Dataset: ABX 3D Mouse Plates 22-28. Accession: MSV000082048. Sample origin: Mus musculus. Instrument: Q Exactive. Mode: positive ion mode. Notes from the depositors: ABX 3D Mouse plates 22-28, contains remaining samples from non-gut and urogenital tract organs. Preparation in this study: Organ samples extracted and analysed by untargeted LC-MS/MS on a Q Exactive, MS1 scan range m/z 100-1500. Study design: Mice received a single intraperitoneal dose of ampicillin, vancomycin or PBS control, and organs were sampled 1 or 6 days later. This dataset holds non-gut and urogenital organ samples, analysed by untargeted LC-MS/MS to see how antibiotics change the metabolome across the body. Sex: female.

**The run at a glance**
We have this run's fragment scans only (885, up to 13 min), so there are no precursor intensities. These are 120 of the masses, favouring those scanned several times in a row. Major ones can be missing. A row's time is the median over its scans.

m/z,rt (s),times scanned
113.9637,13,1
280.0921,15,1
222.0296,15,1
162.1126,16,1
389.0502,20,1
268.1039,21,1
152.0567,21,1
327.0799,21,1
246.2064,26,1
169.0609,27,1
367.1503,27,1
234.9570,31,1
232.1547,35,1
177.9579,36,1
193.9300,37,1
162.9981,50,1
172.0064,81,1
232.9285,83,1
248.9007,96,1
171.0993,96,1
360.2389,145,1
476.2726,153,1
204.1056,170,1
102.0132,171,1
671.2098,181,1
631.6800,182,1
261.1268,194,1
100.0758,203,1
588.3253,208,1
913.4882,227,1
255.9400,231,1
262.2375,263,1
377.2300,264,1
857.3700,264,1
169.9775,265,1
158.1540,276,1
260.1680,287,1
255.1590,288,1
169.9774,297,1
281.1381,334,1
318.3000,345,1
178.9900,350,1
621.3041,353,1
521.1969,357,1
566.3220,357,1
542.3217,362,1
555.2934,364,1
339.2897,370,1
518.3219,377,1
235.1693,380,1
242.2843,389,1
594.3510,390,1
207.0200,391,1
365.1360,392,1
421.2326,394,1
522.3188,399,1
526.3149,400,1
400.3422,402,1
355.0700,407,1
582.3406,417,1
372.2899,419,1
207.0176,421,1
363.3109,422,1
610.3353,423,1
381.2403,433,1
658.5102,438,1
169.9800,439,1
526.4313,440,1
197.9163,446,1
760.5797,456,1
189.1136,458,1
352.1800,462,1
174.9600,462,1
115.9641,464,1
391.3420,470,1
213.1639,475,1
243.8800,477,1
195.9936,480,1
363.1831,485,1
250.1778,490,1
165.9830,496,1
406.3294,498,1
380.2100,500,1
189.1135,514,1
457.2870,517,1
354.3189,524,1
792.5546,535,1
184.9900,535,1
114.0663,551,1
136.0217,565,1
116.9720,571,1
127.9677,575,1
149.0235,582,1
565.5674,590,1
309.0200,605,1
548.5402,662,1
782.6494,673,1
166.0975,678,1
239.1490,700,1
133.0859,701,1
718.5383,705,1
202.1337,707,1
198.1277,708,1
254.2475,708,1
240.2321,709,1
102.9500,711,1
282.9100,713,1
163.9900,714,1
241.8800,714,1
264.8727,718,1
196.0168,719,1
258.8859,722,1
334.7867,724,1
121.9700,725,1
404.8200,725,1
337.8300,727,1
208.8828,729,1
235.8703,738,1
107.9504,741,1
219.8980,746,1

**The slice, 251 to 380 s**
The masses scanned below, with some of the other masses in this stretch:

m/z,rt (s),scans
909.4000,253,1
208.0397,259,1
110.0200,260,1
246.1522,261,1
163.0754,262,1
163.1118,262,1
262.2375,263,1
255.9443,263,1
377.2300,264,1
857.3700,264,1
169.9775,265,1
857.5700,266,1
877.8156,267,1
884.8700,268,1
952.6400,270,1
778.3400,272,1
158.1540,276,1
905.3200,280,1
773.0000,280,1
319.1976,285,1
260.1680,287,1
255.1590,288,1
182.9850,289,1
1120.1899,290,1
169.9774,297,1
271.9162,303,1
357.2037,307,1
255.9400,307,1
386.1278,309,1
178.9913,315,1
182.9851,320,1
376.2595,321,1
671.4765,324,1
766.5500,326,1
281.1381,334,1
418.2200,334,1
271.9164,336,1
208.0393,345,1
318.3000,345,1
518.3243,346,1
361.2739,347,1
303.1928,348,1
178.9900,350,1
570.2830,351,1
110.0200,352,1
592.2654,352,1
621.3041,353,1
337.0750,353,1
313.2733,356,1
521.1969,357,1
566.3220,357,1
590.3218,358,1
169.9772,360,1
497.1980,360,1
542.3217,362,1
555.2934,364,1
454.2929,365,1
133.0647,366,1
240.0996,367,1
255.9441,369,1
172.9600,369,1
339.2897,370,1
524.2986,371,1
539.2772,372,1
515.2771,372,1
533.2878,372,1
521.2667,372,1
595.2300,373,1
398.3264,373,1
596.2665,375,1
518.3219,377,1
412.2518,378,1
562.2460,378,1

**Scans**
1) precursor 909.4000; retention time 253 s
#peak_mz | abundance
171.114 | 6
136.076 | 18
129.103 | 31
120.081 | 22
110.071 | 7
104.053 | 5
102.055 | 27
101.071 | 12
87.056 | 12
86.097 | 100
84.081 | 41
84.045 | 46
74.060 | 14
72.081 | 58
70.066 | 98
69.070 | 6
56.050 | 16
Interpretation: By mass alone: 136.076 C8H10NO+, 129.103 C6H13N2O+, 120.081 C8H10N+, 110.071 C5H8N3+, 102.055 C4H8NO2+, 101.071 C4H9N2O+, 87.056 C3H7N2O+, 86.097 C5H12N+, 84.081 C5H10N+, 84.045 C4H6NO+, 74.060 C3H8NO+, 72.081 C4H10N+, 70.066 C4H8N+, 69.070 C5H9+, 56.050 C3H6N+. Possible markers: 136.076 (tyrosine immonium), 120.081 (phenylalanine immonium), 86.097 (leucine or isoleucine immonium).

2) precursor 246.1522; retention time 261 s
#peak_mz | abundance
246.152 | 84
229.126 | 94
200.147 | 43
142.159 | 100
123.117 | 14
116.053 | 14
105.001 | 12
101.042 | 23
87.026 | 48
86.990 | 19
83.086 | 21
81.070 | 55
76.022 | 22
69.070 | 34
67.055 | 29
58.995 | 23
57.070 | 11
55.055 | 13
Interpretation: Likely 2-octyl-1,3-thiazolidine-4-carboxylic acid, CCCCCCCCC1NC(C(=O)O)CS1 (C12H23NO2S, [M+H]+). Class: Carboxylic acids and derivatives.
Peak assignments: 55.055: C4H7+ | 57.070: C4H9+ | 58.995: C2H3S+ | 67.055: C5H7+ | 69.070: C5H9+ | 76.022: C2H6NS+ | 81.070: C6H9+ | 83.086: C6H11+ | 86.990: C3H3OS+ | 87.026: C4H7S+ | 101.042: C5H9S+ | 105.001: C3H5O2S+ | 116.053: C5H10NS+ | 123.117: C9H15+ | 142.159: C9H20N+ | 200.147: C11H22NS+ (loss of CH2O2) | 229.126: C12H21O2S+ (loss of NH3) | 246.152: C12H24NO2S+ (precursor)
Candidates for C12H23NO2S [M+H]+, with the chance of each: 2-octyl-1,3-thiazolidine-4-carboxylic acid, CCCCCCCCC1NC(C(=O)O)CS1 (0.70) | not listed (0.30)

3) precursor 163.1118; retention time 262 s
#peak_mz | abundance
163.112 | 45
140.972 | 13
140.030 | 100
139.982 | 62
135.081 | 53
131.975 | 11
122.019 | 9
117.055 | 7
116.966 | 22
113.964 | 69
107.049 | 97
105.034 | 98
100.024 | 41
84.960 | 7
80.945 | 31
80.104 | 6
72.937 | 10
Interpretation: Ion formula C11H15O+; adduct and structure open.

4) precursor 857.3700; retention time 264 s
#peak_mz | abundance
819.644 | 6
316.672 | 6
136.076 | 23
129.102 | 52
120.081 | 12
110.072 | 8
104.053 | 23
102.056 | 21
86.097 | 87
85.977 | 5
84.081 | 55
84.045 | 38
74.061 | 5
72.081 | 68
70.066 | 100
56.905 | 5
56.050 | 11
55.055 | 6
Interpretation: By mass alone: 136.076 C8H10NO+, 129.102 C6H13N2O+, 120.081 C8H10N+, 110.072 C5H8N3+, 102.056 C4H8NO2+, 86.097 C5H12N+, 84.081 C5H10N+, 84.045 C4H6NO+, 72.081 C4H10N+, 70.066 C4H8N+. Possible markers: 136.076 (tyrosine immonium), 86.097 (leucine or isoleucine immonium), 84.081 (lysine or pipecolate immonium).

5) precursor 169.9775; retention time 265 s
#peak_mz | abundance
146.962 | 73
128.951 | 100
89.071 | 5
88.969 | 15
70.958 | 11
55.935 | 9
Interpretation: Likely inorganic or metal-containing ion.

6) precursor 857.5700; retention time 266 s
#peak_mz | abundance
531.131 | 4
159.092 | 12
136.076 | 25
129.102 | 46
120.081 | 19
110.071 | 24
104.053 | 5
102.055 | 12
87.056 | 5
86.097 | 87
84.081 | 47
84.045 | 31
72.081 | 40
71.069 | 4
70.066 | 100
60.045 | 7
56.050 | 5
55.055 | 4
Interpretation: By mass alone: 159.092 C10H11N2+, 136.076 C8H10NO+, 129.102 C6H13N2O+, 120.081 C8H10N+, 110.071 C5H8N3+, 102.055 C4H8NO2+, 87.056 C3H7N2O+, 86.097 C5H12N+, 84.081 C5H10N+, 84.045 C4H6NO+, 72.081 C4H10N+, 70.066 C4H8N+, 56.050 C3H6N+. Possible markers: 136.076 (tyrosine immonium), 120.081 (phenylalanine immonium), 110.071 (histidine immonium).

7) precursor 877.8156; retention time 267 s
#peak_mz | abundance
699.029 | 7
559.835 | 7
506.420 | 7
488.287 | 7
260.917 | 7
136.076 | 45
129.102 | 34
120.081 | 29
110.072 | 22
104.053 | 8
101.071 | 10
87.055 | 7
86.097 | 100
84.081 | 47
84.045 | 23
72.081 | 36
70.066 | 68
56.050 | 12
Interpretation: By mass alone: 136.076 C8H10NO+, 129.102 C6H13N2O+, 120.081 C8H10N+, 110.072 C5H8N3+, 101.071 C4H9N2O+, 87.055 C3H7N2O+, 86.097 C5H12N+, 84.081 C5H10N+, 84.045 C4H6NO+, 72.081 C4H10N+, 70.066 C4H8N+, 56.050 C3H6N+. Possible markers: 136.076 (tyrosine immonium), 120.081 (phenylalanine immonium), 110.072 (histidine immonium).

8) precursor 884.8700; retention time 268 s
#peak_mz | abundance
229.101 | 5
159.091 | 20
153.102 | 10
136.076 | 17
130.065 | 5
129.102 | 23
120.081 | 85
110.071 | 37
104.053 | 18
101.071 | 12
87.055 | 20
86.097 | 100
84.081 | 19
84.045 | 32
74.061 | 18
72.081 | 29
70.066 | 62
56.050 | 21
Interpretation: By mass alone: 159.091 C10H11N2+, 153.102 C8H13N2O+, 136.076 C8H10NO+, 129.102 C6H13N2O+, 120.081 C8H10N+, 110.071 C5H8N3+, 101.071 C4H9N2O+, 87.055 C3H7N2O+, 86.097 C5H12N+, 84.081 C5H10N+, 84.045 C4H6NO+, 74.061 C3H8NO+, 72.081 C4H10N+, 70.066 C4H8N+, 56.050 C3H6N+. Possible markers: 159.091 (tryptophan immonium), 136.076 (tyrosine immonium), 120.081 (phenylalanine immonium).

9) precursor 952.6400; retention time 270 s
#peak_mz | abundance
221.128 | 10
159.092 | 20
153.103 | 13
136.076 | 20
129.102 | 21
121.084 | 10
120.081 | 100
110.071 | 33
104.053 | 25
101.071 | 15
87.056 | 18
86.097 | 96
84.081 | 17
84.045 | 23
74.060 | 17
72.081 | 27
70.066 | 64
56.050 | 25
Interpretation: By mass alone: 159.092 C10H11N2+, 153.103 C8H13N2O+, 136.076 C8H10NO+, 129.102 C6H13N2O+, 120.081 C8H10N+, 110.071 C5H8N3+, 101.071 C4H9N2O+, 87.056 C3H7N2O+, 86.097 C5H12N+, 84.081 C5H10N+, 84.045 C4H6NO+, 74.060 C3H8NO+, 72.081 C4H10N+, 70.066 C4H8N+, 56.050 C3H6N+. Possible markers: 159.092 (tryptophan immonium), 136.076 (tyrosine immonium), 120.081 (phenylalanine immonium).

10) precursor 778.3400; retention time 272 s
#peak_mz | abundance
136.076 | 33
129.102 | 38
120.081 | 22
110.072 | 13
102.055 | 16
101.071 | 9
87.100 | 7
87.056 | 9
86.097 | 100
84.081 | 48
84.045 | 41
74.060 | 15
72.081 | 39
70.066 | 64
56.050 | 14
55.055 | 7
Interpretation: By mass alone: 136.076 C8H10NO+, 129.102 C6H13N2O+, 120.081 C8H10N+, 110.072 C5H8N3+, 102.055 C4H8NO2+, 101.071 C4H9N2O+, 87.056 C3H7N2O+, 86.097 C5H12N+, 84.081 C5H10N+, 84.045 C4H6NO+, 74.060 C3H8NO+, 72.081 C4H10N+, 70.066 C4H8N+, 56.050 C3H6N+, 55.055 C4H7+. Possible markers: 136.076 (tyrosine immonium), 120.081 (phenylalanine immonium), 86.097 (leucine or isoleucine immonium).

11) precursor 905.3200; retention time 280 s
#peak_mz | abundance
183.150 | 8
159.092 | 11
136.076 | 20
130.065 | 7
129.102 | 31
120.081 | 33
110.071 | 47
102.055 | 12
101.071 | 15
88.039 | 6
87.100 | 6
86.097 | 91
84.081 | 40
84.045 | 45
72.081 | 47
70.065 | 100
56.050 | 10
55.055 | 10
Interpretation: By mass alone: 159.092 C10H11N2+, 136.076 C8H10NO+, 130.065 C9H8N+, 129.102 C6H13N2O+, 120.081 C8H10N+, 110.071 C5H8N3+, 102.055 C4H8NO2+, 101.071 C4H9N2O+, 88.039 C3H6NO2+, 86.097 C5H12N+, 84.081 C5H10N+, 84.045 C4H6NO+, 72.081 C4H10N+, 70.065 C4H8N+, 56.050 C3H6N+, 55.055 C4H7+. Possible markers: 136.076 (tyrosine immonium), 120.081 (phenylalanine immonium), 110.071 (histidine immonium).

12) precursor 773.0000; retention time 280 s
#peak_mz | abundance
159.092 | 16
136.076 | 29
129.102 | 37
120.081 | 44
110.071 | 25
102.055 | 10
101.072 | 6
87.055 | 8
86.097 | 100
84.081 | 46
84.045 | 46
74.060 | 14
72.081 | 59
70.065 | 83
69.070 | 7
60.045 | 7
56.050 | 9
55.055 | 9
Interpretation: By mass alone: 159.092 C10H11N2+, 136.076 C8H10NO+, 129.102 C6H13N2O+, 120.081 C8H10N+, 110.071 C5H8N3+, 102.055 C4H8NO2+, 101.072 C4H9N2O+, 87.055 C3H7N2O+, 86.097 C5H12N+, 84.081 C5H10N+, 84.045 C4H6NO+, 74.060 C3H8NO+, 72.081 C4H10N+, 70.065 C4H8N+, 69.070 C5H9+, 60.045 C2H6NO+, 56.050 C3H6N+, 55.055 C4H7+. Possible markers: 159.092 (tryptophan immonium), 136.076 (tyrosine immonium), 120.081 (phenylalanine immonium).

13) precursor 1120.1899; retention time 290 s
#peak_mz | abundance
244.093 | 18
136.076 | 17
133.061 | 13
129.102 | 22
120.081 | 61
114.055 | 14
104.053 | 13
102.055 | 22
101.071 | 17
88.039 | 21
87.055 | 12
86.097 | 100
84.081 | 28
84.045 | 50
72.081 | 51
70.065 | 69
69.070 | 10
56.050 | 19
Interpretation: By mass alone: 136.076 C8H10NO+, 129.102 C6H13N2O+, 120.081 C8H10N+, 114.055 C5H8NO2+, 102.055 C4H8NO2+, 101.071 C4H9N2O+, 88.039 C3H6NO2+, 87.055 C3H7N2O+, 86.097 C5H12N+, 84.081 C5H10N+, 84.045 C4H6NO+, 72.081 C4H10N+, 70.065 C4H8N+, 69.070 C5H9+, 56.050 C3H6N+. Possible markers: 136.076 (tyrosine immonium), 120.081 (phenylalanine immonium), 86.097 (leucine or isoleucine immonium).

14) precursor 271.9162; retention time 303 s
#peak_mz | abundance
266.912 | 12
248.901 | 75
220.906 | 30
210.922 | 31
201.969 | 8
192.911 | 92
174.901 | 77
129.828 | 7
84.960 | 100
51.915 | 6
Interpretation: Likely inorganic or metal-containing ion.

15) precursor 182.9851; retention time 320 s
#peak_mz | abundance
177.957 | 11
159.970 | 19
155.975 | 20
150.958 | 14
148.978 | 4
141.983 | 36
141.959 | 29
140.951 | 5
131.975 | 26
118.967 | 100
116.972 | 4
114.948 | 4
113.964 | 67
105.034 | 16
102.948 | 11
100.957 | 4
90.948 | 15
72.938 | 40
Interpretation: Likely inorganic or metal-containing ion.

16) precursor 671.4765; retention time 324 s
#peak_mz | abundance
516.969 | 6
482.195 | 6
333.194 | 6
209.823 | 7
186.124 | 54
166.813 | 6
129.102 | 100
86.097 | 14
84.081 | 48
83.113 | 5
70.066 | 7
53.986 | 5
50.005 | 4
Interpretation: By mass alone: 129.102 C6H13N2O+, 86.097 C5H12N+, 84.081 C5H10N+, 70.066 C4H8N+. Possible markers: 84.081 (lysine or pipecolate immonium).

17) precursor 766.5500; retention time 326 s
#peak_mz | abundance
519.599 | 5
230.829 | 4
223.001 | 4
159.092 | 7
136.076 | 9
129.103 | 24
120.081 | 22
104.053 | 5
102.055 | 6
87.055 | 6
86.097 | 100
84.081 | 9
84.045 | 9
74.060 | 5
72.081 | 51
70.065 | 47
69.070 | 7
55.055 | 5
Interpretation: By mass alone: 159.092 C10H11N2+, 136.076 C8H10NO+, 129.103 C6H13N2O+, 120.081 C8H10N+, 102.055 C4H8NO2+, 87.055 C3H7N2O+, 86.097 C5H12N+, 84.081 C5H10N+, 84.045 C4H6NO+, 74.060 C3H8NO+, 72.081 C4H10N+, 70.065 C4H8N+, 69.070 C5H9+. Possible markers: 120.081 (phenylalanine immonium), 86.097 (leucine or isoleucine immonium), 70.065 (proline immonium).

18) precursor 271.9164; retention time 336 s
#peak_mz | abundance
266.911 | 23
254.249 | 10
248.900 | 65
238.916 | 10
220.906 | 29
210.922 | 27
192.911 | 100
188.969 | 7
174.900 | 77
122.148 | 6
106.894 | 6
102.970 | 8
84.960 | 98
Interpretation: Likely inorganic or metal-containing ion.

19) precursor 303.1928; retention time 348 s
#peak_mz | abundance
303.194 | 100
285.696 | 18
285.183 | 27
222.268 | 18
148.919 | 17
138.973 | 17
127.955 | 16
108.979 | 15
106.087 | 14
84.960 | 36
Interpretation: Tentative composition C17H28NaO3+. A better scan would help confirm this.

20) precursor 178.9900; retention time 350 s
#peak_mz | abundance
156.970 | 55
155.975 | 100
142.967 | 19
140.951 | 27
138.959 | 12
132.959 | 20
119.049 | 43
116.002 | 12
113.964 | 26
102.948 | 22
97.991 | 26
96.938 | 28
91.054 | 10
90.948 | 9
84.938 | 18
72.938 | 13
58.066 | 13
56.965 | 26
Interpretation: Likely inorganic or metal-containing ion.

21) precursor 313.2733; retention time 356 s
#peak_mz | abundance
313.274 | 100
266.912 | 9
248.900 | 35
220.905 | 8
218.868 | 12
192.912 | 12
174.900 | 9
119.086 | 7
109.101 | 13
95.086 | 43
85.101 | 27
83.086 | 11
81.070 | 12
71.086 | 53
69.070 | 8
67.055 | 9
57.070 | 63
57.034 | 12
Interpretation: Likely the lipid MG 16:0 (C19H38O4, [M+H-H2O]+).
Peak assignments: 57.034: C3H5O+ | 57.070: C4H9+ | 67.055: C5H7+ | 69.070: C5H9+ | 71.086: C5H11+ | 81.070: C6H9+ | 83.086: C6H11+ | 85.101: C6H13+ | 95.086: C7H11+ | 109.101: C8H13+ | 119.086: C9H11+ | 313.274: C19H37O3+ (precursor)

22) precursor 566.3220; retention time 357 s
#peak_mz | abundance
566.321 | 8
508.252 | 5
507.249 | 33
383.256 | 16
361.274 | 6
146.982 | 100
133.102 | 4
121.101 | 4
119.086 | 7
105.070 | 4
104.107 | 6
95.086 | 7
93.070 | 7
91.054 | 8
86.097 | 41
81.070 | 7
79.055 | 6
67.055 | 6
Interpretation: C28H50NNaO7P+; most likely C28H50NO7P as [M+Na]+. No structure assigned. Class: Glycerophospholipids.
Peak assignments: 67.055: C5H7+ | 79.055: C6H7+ | 81.070: C6H9+ | 86.097: C5H12N+ | 91.054: C7H7+ | 93.070: C7H9+ | 95.086: C7H11+ | 104.107: C5H14NO+ | 105.070: C8H9+ | 119.086: C9H11+ | 121.101: C9H13+ | 133.102: C10H13+ | 146.982: C2H5NaO4P+ | 361.274: C23H37O3+ | 507.249: C25H41NaO7P+ (loss of C3H9N) | 566.321: C28H50NNaO7P+ (precursor)

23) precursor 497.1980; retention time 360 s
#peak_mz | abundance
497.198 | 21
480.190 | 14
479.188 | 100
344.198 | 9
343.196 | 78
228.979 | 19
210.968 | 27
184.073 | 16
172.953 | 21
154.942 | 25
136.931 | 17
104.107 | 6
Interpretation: Neutral losses: H2O to 479.188. By mass alone: 104.107 C5H14NO+.

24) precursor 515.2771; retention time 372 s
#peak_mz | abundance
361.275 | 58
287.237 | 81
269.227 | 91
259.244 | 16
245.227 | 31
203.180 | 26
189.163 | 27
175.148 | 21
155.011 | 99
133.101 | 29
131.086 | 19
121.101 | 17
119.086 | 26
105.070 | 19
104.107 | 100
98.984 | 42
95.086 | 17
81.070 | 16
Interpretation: Tentative composition C26H44O8P+.
Peak assignments: 81.070: C6H9+ | 95.086: C7H11+ | 98.984: H4O4P+ | 105.070: C8H9+ | 119.086: C9H11+ | 121.101: C9H13+ | 131.086: C10H11+ | 133.101: C10H13+ | 155.011: C3H8O5P+ | 175.148: C13H19+ | 189.163: C14H21+ | 203.180: C15H23+ | 245.227: C18H29+ | 269.227: C20H29+ | 287.237: C20H31O+ | 361.275: C23H37O3+

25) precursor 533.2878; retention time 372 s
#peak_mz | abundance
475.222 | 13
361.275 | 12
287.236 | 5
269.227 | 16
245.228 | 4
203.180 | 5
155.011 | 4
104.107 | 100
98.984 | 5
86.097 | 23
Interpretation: By mass alone: 104.107 C5H14NO+, 86.097 C5H12N+. Possible markers: 104.107 (choline), 86.097 (leucine or isoleucine immonium).

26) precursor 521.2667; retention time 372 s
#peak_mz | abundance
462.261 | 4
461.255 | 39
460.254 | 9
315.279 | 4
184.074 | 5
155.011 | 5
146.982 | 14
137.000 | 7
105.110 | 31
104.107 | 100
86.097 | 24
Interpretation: By mass alone: 104.107 C5H14NO+, 86.097 C5H12N+. Possible markers: 104.107 (choline).

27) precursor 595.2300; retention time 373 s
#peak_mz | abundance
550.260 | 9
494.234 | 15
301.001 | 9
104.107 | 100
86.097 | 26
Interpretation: By mass alone: 104.107 C5H14NO+, 86.097 C5H12N+. Possible markers: 104.107 (choline), 86.097 (leucine or isoleucine immonium).

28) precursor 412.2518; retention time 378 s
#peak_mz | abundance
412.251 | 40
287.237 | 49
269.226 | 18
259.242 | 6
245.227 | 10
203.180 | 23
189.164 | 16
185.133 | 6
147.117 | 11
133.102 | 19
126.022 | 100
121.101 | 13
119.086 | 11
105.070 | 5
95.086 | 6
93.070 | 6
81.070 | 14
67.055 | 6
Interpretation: A weak lead: FA 20:4 amide of taurine, C22H37NO4S, [M+H]+.
Peak assignments: 67.055: C5H7+ | 81.070: C6H9+ | 93.070: C7H9+ | 95.086: C7H11+ | 105.070: C8H9+ | 119.086: C9H11+ | 121.101: C9H13+ | 126.022: C2H8NO3S+ | 133.102: C10H13+ | 147.117: C11H15+ | 185.133: C14H17+ | 189.164: C14H21+ | 203.180: C15H23+ | 245.227: C18H29+ | 259.242: C19H31+ | 269.226: C20H29+ | 287.237: C20H31O+ | 412.251: C22H38NO4S+ (precursor)

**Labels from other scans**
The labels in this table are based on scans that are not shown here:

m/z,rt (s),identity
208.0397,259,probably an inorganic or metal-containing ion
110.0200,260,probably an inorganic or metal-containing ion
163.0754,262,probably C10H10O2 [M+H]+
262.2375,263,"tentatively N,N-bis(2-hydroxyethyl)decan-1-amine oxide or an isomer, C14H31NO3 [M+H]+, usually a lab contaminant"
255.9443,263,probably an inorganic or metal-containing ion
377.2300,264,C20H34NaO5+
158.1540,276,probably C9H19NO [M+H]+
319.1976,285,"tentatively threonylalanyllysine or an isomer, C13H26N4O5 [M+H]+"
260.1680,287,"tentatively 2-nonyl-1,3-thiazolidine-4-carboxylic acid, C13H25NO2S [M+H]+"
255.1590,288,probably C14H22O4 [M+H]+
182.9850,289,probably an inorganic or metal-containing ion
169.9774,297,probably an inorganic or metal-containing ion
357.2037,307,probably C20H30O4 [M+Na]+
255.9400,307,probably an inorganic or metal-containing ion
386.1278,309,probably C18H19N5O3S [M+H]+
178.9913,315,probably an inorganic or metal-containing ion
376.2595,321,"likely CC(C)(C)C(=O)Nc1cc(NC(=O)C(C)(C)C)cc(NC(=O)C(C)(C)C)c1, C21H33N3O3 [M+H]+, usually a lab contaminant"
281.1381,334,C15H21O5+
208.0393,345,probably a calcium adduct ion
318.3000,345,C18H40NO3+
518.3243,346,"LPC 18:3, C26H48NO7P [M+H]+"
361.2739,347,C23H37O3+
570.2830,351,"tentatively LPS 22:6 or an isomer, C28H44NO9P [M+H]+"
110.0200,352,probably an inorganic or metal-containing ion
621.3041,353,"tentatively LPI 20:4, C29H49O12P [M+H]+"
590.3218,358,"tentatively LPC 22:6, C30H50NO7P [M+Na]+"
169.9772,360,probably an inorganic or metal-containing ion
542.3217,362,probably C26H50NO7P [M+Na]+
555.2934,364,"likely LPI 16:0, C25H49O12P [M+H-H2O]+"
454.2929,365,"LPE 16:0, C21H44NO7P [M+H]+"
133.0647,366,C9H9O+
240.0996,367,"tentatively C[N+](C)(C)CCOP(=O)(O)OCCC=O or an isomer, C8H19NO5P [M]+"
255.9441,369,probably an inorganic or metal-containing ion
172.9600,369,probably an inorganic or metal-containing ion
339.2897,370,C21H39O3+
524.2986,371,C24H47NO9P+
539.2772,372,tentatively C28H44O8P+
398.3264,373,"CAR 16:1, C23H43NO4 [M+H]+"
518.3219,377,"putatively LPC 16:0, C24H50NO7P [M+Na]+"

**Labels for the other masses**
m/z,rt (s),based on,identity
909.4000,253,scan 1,unknown
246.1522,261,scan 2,"likely 2-octyl-1,3-thiazolidine-4-carboxylic acid, C12H23NO2S [M+H]+"
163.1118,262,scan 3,probably C11H15O+
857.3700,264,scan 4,unknown
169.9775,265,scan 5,probably an inorganic or metal-containing ion
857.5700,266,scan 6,unknown
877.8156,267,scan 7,unknown
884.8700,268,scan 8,unknown
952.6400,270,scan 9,unknown
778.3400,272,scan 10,unknown
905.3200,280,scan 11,unknown
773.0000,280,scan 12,unknown
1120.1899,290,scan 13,unknown
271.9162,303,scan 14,probably an inorganic or metal-containing ion
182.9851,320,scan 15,probably an inorganic or metal-containing ion
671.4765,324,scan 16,unknown
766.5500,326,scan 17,unknown
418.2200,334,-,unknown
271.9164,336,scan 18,probably an inorganic or metal-containing ion
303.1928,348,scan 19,tentatively C17H28NaO3+
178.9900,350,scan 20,probably an inorganic or metal-containing ion
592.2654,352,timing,probably [M+Na]+ of the molecule that gives 570.2830 (tentatively LPS 22:6 or an isomer)
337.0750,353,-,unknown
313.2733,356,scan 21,"likely MG 16:0, C19H38O4 [M+H-H2O]+"
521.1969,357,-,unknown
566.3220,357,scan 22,probably C28H50NO7P [M+Na]+
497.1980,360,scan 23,unknown
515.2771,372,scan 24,tentatively C26H44O8P+
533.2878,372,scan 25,unknown
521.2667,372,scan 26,unknown
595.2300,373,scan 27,unknown
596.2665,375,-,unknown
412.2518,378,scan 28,"tentatively FA 20:4 amide of taurine, C22H37NO4S [M+H]+"
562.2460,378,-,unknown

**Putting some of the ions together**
- At 351 s, 2 masses probably come from one molecule, tentatively LPS 22:6 or an isomer (C28H44NO9P): 570.2830 [M+H]+ and 592.2654 [M+Na]+.